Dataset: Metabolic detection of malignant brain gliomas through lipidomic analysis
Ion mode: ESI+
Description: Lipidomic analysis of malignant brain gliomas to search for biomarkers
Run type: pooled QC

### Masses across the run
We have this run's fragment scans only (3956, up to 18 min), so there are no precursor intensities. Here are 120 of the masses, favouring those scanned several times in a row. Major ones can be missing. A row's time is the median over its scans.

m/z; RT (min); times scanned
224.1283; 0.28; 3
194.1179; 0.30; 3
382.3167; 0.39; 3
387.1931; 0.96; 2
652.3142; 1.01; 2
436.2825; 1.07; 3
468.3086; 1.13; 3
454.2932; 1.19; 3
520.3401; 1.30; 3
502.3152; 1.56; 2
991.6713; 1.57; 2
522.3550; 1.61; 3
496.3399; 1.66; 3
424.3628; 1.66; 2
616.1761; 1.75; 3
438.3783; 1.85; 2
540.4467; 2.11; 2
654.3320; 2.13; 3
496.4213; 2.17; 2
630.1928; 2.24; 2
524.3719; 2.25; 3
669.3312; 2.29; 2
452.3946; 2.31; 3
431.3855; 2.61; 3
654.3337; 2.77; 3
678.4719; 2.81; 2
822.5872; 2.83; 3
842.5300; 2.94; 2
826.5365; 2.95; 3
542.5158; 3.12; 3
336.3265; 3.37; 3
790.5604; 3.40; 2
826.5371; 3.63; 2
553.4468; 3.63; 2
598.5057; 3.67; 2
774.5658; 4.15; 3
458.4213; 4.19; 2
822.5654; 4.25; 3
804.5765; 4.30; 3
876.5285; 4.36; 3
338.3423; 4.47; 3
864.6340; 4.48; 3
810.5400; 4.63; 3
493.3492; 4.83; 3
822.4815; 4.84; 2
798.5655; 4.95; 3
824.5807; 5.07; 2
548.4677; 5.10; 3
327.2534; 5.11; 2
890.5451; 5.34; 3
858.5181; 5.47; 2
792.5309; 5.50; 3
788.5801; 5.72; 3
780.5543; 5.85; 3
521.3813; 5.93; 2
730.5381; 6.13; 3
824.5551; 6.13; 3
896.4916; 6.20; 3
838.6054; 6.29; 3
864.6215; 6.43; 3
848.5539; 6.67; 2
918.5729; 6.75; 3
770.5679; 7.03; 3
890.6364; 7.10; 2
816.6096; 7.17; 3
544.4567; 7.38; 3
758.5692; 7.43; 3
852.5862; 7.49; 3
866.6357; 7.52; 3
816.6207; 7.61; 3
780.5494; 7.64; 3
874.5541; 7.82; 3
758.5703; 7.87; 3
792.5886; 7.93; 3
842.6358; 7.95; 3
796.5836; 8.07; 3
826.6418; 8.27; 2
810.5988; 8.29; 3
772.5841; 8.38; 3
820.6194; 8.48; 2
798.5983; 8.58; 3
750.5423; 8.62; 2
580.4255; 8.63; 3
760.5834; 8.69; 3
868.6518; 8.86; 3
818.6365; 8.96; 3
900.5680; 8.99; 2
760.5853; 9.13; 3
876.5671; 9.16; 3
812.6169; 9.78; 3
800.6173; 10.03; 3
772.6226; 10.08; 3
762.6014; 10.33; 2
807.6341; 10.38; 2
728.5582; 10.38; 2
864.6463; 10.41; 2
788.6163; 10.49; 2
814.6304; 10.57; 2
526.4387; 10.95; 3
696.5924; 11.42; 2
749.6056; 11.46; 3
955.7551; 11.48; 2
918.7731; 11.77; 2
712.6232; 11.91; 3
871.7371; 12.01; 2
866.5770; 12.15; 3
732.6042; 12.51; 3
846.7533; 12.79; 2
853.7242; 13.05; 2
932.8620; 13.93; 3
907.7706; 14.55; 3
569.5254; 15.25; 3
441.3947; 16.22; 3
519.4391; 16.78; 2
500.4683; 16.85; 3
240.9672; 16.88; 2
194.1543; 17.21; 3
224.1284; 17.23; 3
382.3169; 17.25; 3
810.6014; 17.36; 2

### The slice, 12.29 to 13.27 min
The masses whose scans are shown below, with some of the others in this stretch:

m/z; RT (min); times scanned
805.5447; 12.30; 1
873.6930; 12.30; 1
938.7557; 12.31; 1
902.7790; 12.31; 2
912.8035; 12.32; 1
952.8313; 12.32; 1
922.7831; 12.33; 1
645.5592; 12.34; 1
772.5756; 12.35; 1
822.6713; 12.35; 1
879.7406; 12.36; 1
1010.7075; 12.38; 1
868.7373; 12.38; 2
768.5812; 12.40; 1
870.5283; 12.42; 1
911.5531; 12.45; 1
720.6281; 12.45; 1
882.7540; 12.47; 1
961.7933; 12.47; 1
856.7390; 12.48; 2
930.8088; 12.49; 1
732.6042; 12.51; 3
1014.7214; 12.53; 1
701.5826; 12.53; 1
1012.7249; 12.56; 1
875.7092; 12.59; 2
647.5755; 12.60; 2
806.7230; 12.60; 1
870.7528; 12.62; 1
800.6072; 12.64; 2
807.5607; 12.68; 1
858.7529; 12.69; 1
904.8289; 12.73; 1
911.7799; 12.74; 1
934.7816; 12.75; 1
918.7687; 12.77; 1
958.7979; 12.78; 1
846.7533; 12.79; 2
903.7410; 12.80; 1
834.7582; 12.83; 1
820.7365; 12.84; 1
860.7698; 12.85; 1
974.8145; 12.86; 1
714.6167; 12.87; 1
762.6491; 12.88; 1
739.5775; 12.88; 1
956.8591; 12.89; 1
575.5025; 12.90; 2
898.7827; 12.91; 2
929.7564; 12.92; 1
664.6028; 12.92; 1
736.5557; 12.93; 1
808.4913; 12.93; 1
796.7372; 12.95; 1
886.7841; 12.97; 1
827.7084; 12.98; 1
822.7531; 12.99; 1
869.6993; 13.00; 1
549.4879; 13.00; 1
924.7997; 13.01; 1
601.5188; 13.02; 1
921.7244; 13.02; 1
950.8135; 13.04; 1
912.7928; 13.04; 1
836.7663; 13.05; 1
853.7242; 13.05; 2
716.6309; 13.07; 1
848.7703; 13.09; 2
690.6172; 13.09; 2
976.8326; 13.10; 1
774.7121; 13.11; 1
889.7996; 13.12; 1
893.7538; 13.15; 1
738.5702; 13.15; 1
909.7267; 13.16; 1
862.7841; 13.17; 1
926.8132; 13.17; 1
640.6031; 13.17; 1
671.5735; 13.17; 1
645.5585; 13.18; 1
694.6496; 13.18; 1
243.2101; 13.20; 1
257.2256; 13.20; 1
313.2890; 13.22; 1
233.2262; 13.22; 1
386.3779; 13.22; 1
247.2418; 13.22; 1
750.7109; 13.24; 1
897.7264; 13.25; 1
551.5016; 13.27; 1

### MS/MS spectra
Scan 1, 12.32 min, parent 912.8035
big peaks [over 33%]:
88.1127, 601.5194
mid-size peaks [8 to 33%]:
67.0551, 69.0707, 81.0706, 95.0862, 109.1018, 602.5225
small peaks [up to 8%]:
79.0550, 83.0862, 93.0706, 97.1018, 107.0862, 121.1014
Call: Best ion formula, uncertain: C58H106NO6+.
Annotated peaks:
601.5194 C39H69O4+
121.1014 C9H13+
109.1018 C8H13+
107.0862 C8H11+
97.1018 C7H13+
95.0862 C7H11+
93.0706 C7H9+
83.0862 C6H11+
81.0706 C6H9+
79.0550 C6H7+
69.0707 C5H9+
67.0551 C5H7+

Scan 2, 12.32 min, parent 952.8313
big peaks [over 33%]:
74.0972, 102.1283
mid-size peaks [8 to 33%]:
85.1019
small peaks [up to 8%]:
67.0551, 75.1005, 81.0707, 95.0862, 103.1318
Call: Best ion formula, uncertain: C61H110NO6+.
Annotated peaks:
85.1019 C6H13+

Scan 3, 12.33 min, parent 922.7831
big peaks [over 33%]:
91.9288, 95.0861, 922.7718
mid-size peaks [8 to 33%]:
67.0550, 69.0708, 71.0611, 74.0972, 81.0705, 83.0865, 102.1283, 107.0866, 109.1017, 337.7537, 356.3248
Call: Best ion formula, uncertain: C59H104NO6+. This scan alone may not settle the call.
Annotated peaks:
109.1017 C8H13+
107.0866 C8H11+
95.0861 C7H11+
83.0865 C6H11+
81.0705 C6H9+
69.0708 C5H9+
67.0550 C5H7+

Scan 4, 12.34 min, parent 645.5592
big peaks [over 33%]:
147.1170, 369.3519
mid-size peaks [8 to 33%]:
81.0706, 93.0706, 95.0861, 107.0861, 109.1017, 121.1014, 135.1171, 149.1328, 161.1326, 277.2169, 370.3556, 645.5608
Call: A weak lead: CE 18:4, C45H72O2, [M+H]+. This scan alone may not settle the call.
Annotated peaks:
645.5608 precursor
369.3519 C27H45+
277.2169 C18H29O2+
161.1326 C12H17+
149.1328 C11H17+
147.1170 C11H15+
135.1171 C10H15+
121.1014 C9H13+
109.1017 C8H13+
107.0861 C8H11+
95.0861 C7H11+
93.0706 C7H9+
81.0706 C6H9+

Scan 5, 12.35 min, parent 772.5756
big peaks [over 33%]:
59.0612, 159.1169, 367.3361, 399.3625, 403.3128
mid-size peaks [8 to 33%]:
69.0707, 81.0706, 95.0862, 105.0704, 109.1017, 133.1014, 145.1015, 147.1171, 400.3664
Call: By mass alone: 159.1169 C12H15+, 147.1171 C11H15+, 145.1015 C11H13+, 133.1014 C10H13+, 109.1017 C8H13+, 105.0704 C8H9+, 95.0862 C7H11+, 81.0706 C6H9+, 69.0707 C5H9+, 59.0612 C2H7N2+. No confident formula. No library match.

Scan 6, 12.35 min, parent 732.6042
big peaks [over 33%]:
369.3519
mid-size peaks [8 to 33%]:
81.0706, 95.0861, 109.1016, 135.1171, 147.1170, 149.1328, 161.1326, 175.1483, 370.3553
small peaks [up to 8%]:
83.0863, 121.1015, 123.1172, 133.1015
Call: By mass alone: 161.1326 C12H17+, 149.1328 C11H17+, 147.1170 C11H15+, 135.1171 C10H15+, 133.1015 C10H13+, 123.1172 C9H15+, 121.1015 C9H13+, 109.1016 C8H13+, 95.0861 C7H11+, 83.0863 C6H11+, 81.0706 C6H9+. No confident formula. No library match.

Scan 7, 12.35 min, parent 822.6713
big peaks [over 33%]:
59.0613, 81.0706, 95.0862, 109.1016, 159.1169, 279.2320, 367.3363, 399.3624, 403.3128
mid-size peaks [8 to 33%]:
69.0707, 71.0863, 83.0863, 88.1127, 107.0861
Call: By mass alone: 159.1169 C12H15+, 109.1016 C8H13+, 107.0861 C8H11+, 95.0862 C7H11+, 88.1127 C5H14N+, 83.0863 C6H11+, 81.0706 C6H9+, 71.0863 C5H11+, 69.0707 C5H9+, 59.0613 C2H7N2+. No confident formula. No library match.

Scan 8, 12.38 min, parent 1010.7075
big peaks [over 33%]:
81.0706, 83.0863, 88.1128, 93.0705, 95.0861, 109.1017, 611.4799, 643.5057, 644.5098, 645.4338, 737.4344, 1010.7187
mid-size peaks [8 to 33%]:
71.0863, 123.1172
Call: By mass alone: 123.1172 C9H15+, 109.1017 C8H13+, 95.0861 C7H11+, 93.0705 C7H9+, 88.1128 C5H14N+, 83.0863 C6H11+, 81.0706 C6H9+, 71.0863 C5H11+. No confident formula. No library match.

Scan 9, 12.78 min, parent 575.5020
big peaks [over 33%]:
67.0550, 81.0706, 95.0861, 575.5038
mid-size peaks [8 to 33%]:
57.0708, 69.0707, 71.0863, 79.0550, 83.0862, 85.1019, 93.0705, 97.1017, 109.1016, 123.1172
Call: The ion is C37H67O4+. Likely class: Glycerolipids.
Annotated peaks:
575.5038 precursor
123.1172 C9H15+
109.1016 C8H13+
97.1017 C7H13+
95.0861 C7H11+
93.0705 C7H9+
85.1019 C6H13+
83.0862 C6H11+
81.0706 C6H9+
79.0550 C6H7+
71.0863 C5H11+
69.0707 C5H9+
67.0550 C5H7+
57.0708 C4H9+

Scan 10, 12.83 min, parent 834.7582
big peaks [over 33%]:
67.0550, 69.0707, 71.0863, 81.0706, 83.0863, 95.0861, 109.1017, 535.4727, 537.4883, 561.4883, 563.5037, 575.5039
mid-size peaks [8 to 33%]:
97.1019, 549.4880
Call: [M+NH4]+ of TG 49:2, C52H96O6 (rule-based lipid annotation).
Annotated peaks:
575.5039 C37H67O4+
563.5037 C36H67O4+
561.4883 C36H65O4+
549.4880 C35H65O4+
537.4883 C34H65O4+
535.4727 C34H63O4+
109.1017 C8H13+
97.1019 C7H13+
95.0861 C7H11+
83.0863 C6H11+
81.0706 C6H9+
71.0863 C5H11+
69.0707 C5H9+
67.0550 C5H7+

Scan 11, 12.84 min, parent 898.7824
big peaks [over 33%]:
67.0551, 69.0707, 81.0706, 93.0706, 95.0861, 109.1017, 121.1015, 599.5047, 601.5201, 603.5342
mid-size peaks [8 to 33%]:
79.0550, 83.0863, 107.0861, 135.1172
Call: Level 3: TG 54:5 | C57H100O6 | [M+NH4]+. Only the total of carbons and double bonds is known.
Annotated peaks:
603.5342 C39H71O4+
601.5201 C39H69O4+
599.5047 C39H67O4+
135.1172 C10H15+
121.1015 C9H13+
109.1017 C8H13+
107.0861 C8H11+
95.0861 C7H11+
93.0706 C7H9+
83.0863 C6H11+
81.0706 C6H9+
79.0550 C6H7+
69.0707 C5H9+
67.0551 C5H7+

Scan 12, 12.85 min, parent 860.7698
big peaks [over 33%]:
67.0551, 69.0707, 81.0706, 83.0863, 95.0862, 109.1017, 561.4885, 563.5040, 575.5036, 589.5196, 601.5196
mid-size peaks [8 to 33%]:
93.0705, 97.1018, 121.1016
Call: The ion is C54H102NO6+. Likely class: Glycerolipids.
Annotated peaks:
601.5196 C39H69O4+
589.5196 C38H69O4+
575.5036 C37H67O4+
563.5040 C36H67O4+
561.4885 C36H65O4+
121.1016 C9H13+
109.1017 C8H13+
97.1018 C7H13+
95.0862 C7H11+
93.0705 C7H9+
83.0863 C6H11+
81.0706 C6H9+
69.0707 C5H9+
67.0551 C5H7+

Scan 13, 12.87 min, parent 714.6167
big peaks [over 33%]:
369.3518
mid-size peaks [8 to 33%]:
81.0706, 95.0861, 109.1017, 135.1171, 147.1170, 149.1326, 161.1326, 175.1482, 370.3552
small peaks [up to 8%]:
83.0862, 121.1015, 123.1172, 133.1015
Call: cholesteryl ester; CE 22:6; C49H76O2; [M+NH4]+.
Annotated peaks:
369.3518 C27H45+
175.1482 C13H19+
161.1326 C12H17+
149.1326 C11H17+
147.1170 C11H15+
135.1171 C10H15+
133.1015 C10H13+
123.1172 C9H15+
121.1015 C9H13+
109.1017 C8H13+
95.0861 C7H11+
83.0862 C6H11+
81.0706 C6H9+

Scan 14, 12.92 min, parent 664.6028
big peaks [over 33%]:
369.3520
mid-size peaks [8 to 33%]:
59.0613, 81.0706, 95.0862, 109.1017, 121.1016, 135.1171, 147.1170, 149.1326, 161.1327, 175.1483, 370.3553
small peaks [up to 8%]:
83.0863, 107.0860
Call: Level 3: CE 18:3 | C45H74O2 | [M+NH4]+.
Annotated peaks:
369.3520 C27H45+
175.1483 C13H19+
161.1327 C12H17+
149.1326 C11H17+
147.1170 C11H15+
135.1171 C10H15+
121.1016 C9H13+
109.1017 C8H13+
107.0860 C8H11+
95.0862 C7H11+
83.0863 C6H11+
81.0706 C6H9+

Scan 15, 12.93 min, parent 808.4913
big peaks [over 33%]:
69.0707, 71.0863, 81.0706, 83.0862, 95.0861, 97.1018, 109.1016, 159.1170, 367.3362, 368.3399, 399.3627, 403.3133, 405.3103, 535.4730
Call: By mass alone: 159.1170 C12H15+, 109.1016 C8H13+, 97.1018 C7H13+, 95.0861 C7H11+, 83.0862 C6H11+, 81.0706 C6H9+, 71.0863 C5H11+, 69.0707 C5H9+. No confident formula. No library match.

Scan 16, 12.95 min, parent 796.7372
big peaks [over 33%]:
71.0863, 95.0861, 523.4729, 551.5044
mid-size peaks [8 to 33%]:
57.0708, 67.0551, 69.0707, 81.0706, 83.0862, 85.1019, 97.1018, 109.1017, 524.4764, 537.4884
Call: Level 3: TG 46:0 | C49H94O6 | [M+NH4]+.
Annotated peaks:
551.5044 C35H67O4+
537.4884 C34H65O4+
523.4729 C33H63O4+
109.1017 C8H13+
97.1018 C7H13+
95.0861 C7H11+
85.1019 C6H13+
83.0862 C6H11+
81.0706 C6H9+
71.0863 C5H11+
69.0707 C5H9+
67.0551 C5H7+
57.0708 C4H9+

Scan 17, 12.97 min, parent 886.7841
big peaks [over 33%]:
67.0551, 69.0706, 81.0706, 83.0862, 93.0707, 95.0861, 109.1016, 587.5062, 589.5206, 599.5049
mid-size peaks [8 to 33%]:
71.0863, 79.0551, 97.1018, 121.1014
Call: The ion is C56H104NO6+. Likely class: Glycerolipids.
Annotated peaks:
599.5049 C39H67O4+
589.5206 C38H69O4+
587.5062 C38H67O4+
121.1014 C9H13+
109.1016 C8H13+
97.1018 C7H13+
95.0861 C7H11+
93.0707 C7H9+
83.0862 C6H11+
81.0706 C6H9+
79.0551 C6H7+
71.0863 C5H11+
69.0706 C5H9+
67.0551 C5H7+

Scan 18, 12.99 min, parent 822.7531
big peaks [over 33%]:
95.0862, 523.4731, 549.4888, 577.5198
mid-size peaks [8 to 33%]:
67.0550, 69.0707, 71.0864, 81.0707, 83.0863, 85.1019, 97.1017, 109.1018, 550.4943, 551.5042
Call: triacylglycerol; TG 48:1; C51H96O6; [M+NH4]+. Sum composition; the individual chains are not resolved.
Annotated peaks:
577.5198 C37H69O4+
551.5042 C35H67O4+
549.4888 C35H65O4+
523.4731 C33H63O4+
109.1018 C8H13+
97.1017 C7H13+
95.0862 C7H11+
85.1019 C6H13+
83.0863 C6H11+
81.0707 C6H9+
71.0864 C5H11+
69.0707 C5H9+
67.0550 C5H7+

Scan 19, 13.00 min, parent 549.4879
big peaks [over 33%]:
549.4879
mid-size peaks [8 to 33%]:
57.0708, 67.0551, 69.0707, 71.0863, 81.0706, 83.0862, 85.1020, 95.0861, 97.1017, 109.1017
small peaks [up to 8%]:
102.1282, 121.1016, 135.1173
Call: Ion C35H65O4+, likely [M+H-H2O]+ of C35H66O5; structure open. Likely class: Glycerolipids.
Annotated peaks:
549.4879 precursor
135.1173 C10H15+
121.1016 C9H13+
109.1017 C8H13+
97.1017 C7H13+
95.0861 C7H11+
85.1020 C6H13+
83.0862 C6H11+
81.0706 C6H9+
71.0863 C5H11+
69.0707 C5H9+
67.0551 C5H7+
57.0708 C4H9+

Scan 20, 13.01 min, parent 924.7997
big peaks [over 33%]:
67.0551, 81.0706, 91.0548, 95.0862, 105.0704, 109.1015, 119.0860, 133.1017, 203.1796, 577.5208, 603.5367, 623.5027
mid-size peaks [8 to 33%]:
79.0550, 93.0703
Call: Level 3: TG 56:6 | C59H102O6 | [M+NH4]+.
Annotated peaks:
623.5027 C41H67O4+
603.5367 C39H71O4+
577.5208 C37H69O4+
203.1796 C15H23+
133.1017 C10H13+
119.0860 C9H11+
109.1015 C8H13+
105.0704 C8H9+
95.0862 C7H11+
93.0703 C7H9+
91.0548 C7H7+
81.0706 C6H9+
79.0550 C6H7+
67.0551 C5H7+

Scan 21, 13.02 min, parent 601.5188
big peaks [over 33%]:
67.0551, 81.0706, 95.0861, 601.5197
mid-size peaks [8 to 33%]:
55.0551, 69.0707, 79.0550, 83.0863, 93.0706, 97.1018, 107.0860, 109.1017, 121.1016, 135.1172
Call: Ion C39H69O4+, likely [M+H-H2O]+ of C39H70O5; structure open. Likely class: Glycerolipids.
Annotated peaks:
601.5197 precursor
135.1172 C10H15+
121.1016 C9H13+
109.1017 C8H13+
107.0860 C8H11+
97.1018 C7H13+
95.0861 C7H11+
93.0706 C7H9+
83.0863 C6H11+
81.0706 C6H9+
79.0550 C6H7+
69.0707 C5H9+
67.0551 C5H7+
55.0551 C4H7+

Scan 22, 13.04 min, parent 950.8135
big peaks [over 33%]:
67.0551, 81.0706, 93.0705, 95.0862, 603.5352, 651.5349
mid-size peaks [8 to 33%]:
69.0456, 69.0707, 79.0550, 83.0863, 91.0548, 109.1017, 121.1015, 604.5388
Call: [M+NH4]+ of TG 58:7, C61H104O6 (rule-based lipid annotation).
Annotated peaks:
651.5349 C43H71O4+
603.5352 C39H71O4+
121.1015 C9H13+
109.1017 C8H13+
95.0862 C7H11+
93.0705 C7H9+
91.0548 C7H7+
83.0863 C6H11+
81.0706 C6H9+
79.0550 C6H7+
69.0707 C5H9+
67.0551 C5H7+

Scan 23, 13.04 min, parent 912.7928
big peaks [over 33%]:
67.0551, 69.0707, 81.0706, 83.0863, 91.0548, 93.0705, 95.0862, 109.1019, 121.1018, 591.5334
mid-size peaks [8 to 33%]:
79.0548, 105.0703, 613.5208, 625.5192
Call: Ion C58H106NO6+, likely [M+NH4]+ of C58H102O6; structure open.
Annotated peaks:
625.5192 C41H69O4+
613.5208 C40H69O4+
591.5334 C38H71O4+
121.1018 C9H13+
109.1019 C8H13+
105.0703 C8H9+
95.0862 C7H11+
93.0705 C7H9+
91.0548 C7H7+
83.0863 C6H11+
81.0706 C6H9+
79.0548 C6H7+
69.0707 C5H9+
67.0551 C5H7+

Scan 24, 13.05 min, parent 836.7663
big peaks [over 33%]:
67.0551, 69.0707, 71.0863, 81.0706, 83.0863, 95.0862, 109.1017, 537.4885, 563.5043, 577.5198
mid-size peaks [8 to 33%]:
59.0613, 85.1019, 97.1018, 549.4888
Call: Level 3: TG 49:1 | C52H98O6 | [M+NH4]+.
Annotated peaks:
577.5198 C37H69O4+
563.5043 C36H67O4+
549.4888 C35H65O4+
537.4885 C34H65O4+
109.1017 C8H13+
97.1018 C7H13+
95.0862 C7H11+
85.1019 C6H13+
83.0863 C6H11+
81.0706 C6H9+
71.0863 C5H11+
69.0707 C5H9+
67.0551 C5H7+

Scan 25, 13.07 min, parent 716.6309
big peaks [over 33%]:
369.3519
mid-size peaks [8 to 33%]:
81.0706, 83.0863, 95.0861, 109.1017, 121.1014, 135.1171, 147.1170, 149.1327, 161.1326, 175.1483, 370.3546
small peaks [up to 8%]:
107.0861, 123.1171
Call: Fragments are those of a cholesteryl ester. Mass fits CE 22:5, C49H78O2, as [M+NH4]+.
Annotated peaks:
369.3519 C27H45+
175.1483 C13H19+
161.1326 C12H17+
149.1327 C11H17+
147.1170 C11H15+
135.1171 C10H15+
123.1171 C9H15+
121.1014 C9H13+
109.1017 C8H13+
107.0861 C8H11+
95.0861 C7H11+
83.0863 C6H11+
81.0706 C6H9+

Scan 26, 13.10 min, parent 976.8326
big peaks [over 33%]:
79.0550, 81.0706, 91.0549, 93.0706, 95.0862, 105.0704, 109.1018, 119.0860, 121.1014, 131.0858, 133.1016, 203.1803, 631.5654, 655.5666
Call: The ion is C61H111NNaO6+. Another ion of the same compound would help confirm this.
Annotated peaks:
203.1803 C15H23+
133.1016 C10H13+
131.0858 C10H11+
121.1014 C9H13+
119.0860 C9H11+
109.1018 C8H13+
105.0704 C8H9+
95.0862 C7H11+
93.0706 C7H9+
91.0549 C7H7+
81.0706 C6H9+
79.0550 C6H7+

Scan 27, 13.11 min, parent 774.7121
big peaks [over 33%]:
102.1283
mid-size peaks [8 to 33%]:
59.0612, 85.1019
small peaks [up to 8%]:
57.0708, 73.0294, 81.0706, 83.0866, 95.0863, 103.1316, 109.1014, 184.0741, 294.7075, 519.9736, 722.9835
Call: By mass alone: 102.1283 C6H16N+, 85.1019 C6H13+, 59.0612 C2H7N2+. No confident formula. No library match.

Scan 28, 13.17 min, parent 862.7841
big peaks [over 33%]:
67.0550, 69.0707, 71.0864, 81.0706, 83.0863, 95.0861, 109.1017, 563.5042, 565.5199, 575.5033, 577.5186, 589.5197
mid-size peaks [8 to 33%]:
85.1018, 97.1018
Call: Lipid: TG 51:2 (C54H100O6, [M+NH4]+).
Annotated peaks:
589.5197 C38H69O4+
577.5186 C37H69O4+
575.5033 C37H67O4+
565.5199 C36H69O4+
563.5042 C36H67O4+
109.1017 C8H13+
97.1018 C7H13+
95.0861 C7H11+
85.1018 C6H13+
83.0863 C6H11+
81.0706 C6H9+
71.0864 C5H11+
69.0707 C5H9+
67.0550 C5H7+

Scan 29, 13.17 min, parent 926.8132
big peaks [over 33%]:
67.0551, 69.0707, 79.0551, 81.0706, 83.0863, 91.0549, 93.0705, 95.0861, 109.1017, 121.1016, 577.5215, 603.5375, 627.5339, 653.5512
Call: The ion is C59H108NO6+. Likely class: Glycerolipids.
Annotated peaks:
653.5512 C43H73O4+
627.5339 C41H71O4+
603.5375 C39H71O4+
577.5215 C37H69O4+
121.1016 C9H13+
109.1017 C8H13+
95.0861 C7H11+
93.0705 C7H9+
91.0549 C7H7+
83.0863 C6H11+
81.0706 C6H9+
79.0551 C6H7+
69.0707 C5H9+
67.0551 C5H7+

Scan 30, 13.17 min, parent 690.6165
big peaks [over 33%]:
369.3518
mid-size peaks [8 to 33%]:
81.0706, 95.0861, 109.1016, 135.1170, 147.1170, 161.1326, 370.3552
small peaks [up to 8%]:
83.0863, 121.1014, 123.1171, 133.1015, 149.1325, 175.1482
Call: CE 20:4, C47H76O2, [M+NH4]+; cholesteryl ester by its class-specific fragments.
Annotated peaks:
369.3518 C27H45+
175.1482 C13H19+
161.1326 C12H17+
149.1325 C11H17+
147.1170 C11H15+
135.1170 C10H15+
133.1015 C10H13+
123.1171 C9H15+
121.1014 C9H13+
109.1016 C8H13+
95.0861 C7H11+
83.0863 C6H11+
81.0706 C6H9+

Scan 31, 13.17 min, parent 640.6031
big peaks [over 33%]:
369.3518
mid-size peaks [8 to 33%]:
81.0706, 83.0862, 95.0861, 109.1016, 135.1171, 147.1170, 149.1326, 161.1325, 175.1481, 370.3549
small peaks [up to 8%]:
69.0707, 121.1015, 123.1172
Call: cholesteryl ester; CE 16:1; C43H74O2; [M+NH4]+.
Annotated peaks:
369.3518 C27H45+
175.1481 C13H19+
161.1325 C12H17+
149.1326 C11H17+
147.1170 C11H15+
135.1171 C10H15+
123.1172 C9H15+
121.1015 C9H13+
109.1016 C8H13+
95.0861 C7H11+
83.0862 C6H11+
81.0706 C6H9+
69.0707 C5H9+

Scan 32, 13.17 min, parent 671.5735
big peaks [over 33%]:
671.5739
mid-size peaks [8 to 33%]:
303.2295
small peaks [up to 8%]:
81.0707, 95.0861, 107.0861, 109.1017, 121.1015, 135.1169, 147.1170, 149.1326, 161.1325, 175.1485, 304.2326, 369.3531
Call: Ion C45H76NaO2+, likely [M+Na]+ of C45H76O2; structure open.
Annotated peaks:
671.5739 precursor
303.2295 C18H32NaO2+
175.1485 C13H19+
161.1325 C12H17+
149.1326 C11H17+
147.1170 C11H15+
135.1169 C10H15+
121.1015 C9H13+
109.1017 C8H13+
107.0861 C8H11+
95.0861 C7H11+
81.0707 C6H9+

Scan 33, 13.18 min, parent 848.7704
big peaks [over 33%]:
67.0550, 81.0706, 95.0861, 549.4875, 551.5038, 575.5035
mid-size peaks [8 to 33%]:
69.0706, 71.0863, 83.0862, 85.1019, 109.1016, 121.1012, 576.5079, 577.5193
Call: [M+NH4]+ of TG 50:2, C53H98O6 (rule-based lipid annotation).
Annotated peaks:
577.5193 C37H69O4+
575.5035 C37H67O4+
551.5038 C35H67O4+
549.4875 C35H65O4+
121.1012 C9H13+
109.1016 C8H13+
95.0861 C7H11+
85.1019 C6H13+
83.0862 C6H11+
81.0706 C6H9+
71.0863 C5H11+
69.0706 C5H9+
67.0550 C5H7+

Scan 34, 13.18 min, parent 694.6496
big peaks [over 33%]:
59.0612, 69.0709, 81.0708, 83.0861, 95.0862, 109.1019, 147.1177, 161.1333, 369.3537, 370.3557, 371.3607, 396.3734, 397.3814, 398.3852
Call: Fragments are those of a cholesteryl ester. Mass fits CE 20:2, C47H80O2, as [M+NH4]+. Double-bond position and branching are not determined.
Annotated peaks:
369.3537 C27H45+
161.1333 C12H17+
147.1177 C11H15+
109.1019 C8H13+
95.0862 C7H11+
83.0861 C6H11+
81.0708 C6H9+
69.0709 C5H9+

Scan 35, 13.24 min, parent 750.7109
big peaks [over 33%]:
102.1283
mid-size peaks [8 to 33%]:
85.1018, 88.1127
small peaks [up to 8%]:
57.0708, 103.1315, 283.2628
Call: Precursor ion composition C51H92NO2+; no structure assigned.
Annotated peaks:
283.2628 C18H35O2+
85.1018 C6H13+

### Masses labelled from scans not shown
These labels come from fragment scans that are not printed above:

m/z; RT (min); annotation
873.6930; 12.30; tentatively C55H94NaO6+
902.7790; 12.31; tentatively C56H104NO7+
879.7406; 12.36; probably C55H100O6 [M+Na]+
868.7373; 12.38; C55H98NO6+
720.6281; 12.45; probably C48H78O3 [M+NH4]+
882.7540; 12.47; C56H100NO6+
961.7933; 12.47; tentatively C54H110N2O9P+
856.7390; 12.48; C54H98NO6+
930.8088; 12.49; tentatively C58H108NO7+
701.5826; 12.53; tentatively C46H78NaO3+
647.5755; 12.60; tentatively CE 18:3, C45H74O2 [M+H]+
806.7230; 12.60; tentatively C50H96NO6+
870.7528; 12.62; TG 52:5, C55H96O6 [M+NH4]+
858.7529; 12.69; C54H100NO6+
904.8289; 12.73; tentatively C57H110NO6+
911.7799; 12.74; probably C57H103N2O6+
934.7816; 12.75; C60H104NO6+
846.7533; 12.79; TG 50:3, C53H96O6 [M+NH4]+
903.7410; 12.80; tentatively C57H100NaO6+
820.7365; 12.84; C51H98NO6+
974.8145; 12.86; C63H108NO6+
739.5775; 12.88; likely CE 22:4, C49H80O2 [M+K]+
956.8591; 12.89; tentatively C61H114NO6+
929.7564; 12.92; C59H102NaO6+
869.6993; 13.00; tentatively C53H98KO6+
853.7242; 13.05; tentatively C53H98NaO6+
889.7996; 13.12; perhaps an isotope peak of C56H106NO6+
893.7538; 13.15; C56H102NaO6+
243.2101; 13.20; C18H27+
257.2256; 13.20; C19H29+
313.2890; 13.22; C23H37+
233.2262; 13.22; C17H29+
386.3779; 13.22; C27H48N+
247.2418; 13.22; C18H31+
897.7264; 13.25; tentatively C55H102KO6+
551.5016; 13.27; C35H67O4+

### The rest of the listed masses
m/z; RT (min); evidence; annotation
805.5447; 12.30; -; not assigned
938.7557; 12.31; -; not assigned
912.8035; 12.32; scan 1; tentatively C58H106NO6+
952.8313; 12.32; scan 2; tentatively C61H110NO6+
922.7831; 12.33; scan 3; tentatively C59H104NO6+
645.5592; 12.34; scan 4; tentatively CE 18:4, C45H72O2 [M+H]+
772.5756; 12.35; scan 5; not assigned
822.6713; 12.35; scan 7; not assigned
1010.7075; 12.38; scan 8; not assigned
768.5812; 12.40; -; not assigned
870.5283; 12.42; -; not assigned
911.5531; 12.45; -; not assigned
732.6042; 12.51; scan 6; not assigned
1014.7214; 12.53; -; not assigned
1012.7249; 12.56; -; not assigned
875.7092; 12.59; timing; probably [M+Na]+ of the molecule that gives 870.7528 (TG 52:5)
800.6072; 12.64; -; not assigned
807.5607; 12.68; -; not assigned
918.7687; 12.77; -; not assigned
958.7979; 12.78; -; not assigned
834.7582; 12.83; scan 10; TG 49:2, C52H96O6 [M+NH4]+
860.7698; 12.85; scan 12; C54H102NO6+
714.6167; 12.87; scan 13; CE 22:6, C49H76O2 [M+NH4]+
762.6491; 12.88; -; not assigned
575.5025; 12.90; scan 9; C37H67O4+
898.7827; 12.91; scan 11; TG 54:5, C57H100O6 [M+NH4]+
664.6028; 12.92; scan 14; CE 18:3, C45H74O2 [M+NH4]+
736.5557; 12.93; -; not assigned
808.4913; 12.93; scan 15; not assigned
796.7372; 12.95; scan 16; TG 46:0, C49H94O6 [M+NH4]+
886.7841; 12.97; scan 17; C56H104NO6+
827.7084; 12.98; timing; probably [M+Na]+ of the molecule that gives 822.7531 (TG 48:1)
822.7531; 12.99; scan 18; TG 48:1, C51H96O6 [M+NH4]+
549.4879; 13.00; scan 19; probably C35H66O5 [M+H-H2O]+
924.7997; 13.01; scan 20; TG 56:6, C59H102O6 [M+NH4]+
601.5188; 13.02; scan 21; probably C39H70O5 [M+H-H2O]+
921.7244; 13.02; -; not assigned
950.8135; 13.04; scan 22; TG 58:7, C61H104O6 [M+NH4]+
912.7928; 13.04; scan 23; probably C58H102O6 [M+NH4]+
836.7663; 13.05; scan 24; TG 49:1, C52H98O6 [M+NH4]+
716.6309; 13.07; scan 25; CE 22:5, C49H78O2 [M+NH4]+
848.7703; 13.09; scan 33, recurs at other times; TG 50:2, C53H98O6 [M+NH4]+ (perhaps background, or a peak's tail)
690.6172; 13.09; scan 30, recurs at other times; CE 20:4, C47H76O2 [M+NH4]+ (perhaps background, or a peak's tail)
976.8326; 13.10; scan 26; probably C61H111NNaO6+
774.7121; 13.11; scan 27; not assigned
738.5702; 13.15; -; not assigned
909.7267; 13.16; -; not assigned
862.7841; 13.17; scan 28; TG 51:2, C54H100O6 [M+NH4]+
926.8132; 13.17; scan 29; C59H108NO6+
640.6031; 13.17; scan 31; CE 16:1, C43H74O2 [M+NH4]+
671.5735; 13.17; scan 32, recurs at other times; probably C45H76O2 [M+Na]+ (perhaps background, or a peak's tail)
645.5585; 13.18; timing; probably [M+Na]+ of the molecule that gives 640.6031 (CE 16:1)
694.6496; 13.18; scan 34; CE 20:2, C47H80O2 [M+NH4]+
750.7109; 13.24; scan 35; C51H92NO2+

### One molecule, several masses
- At 12.62 min, 2 masses probably come from one molecule, TG 52:5 (C55H96O6): 870.7528 [M+NH4]+ and 875.7092 [M+Na]+.
- At 12.99 min, 2 masses probably come from one molecule, TG 48:1 (C51H96O6): 822.7531 [M+NH4]+ and 827.7084 [M+Na]+.
- At 13.17 min, 2 masses probably come from one molecule, CE 16:1 (C43H74O2): 640.6031 [M+NH4]+ and 645.5585 [M+Na]+.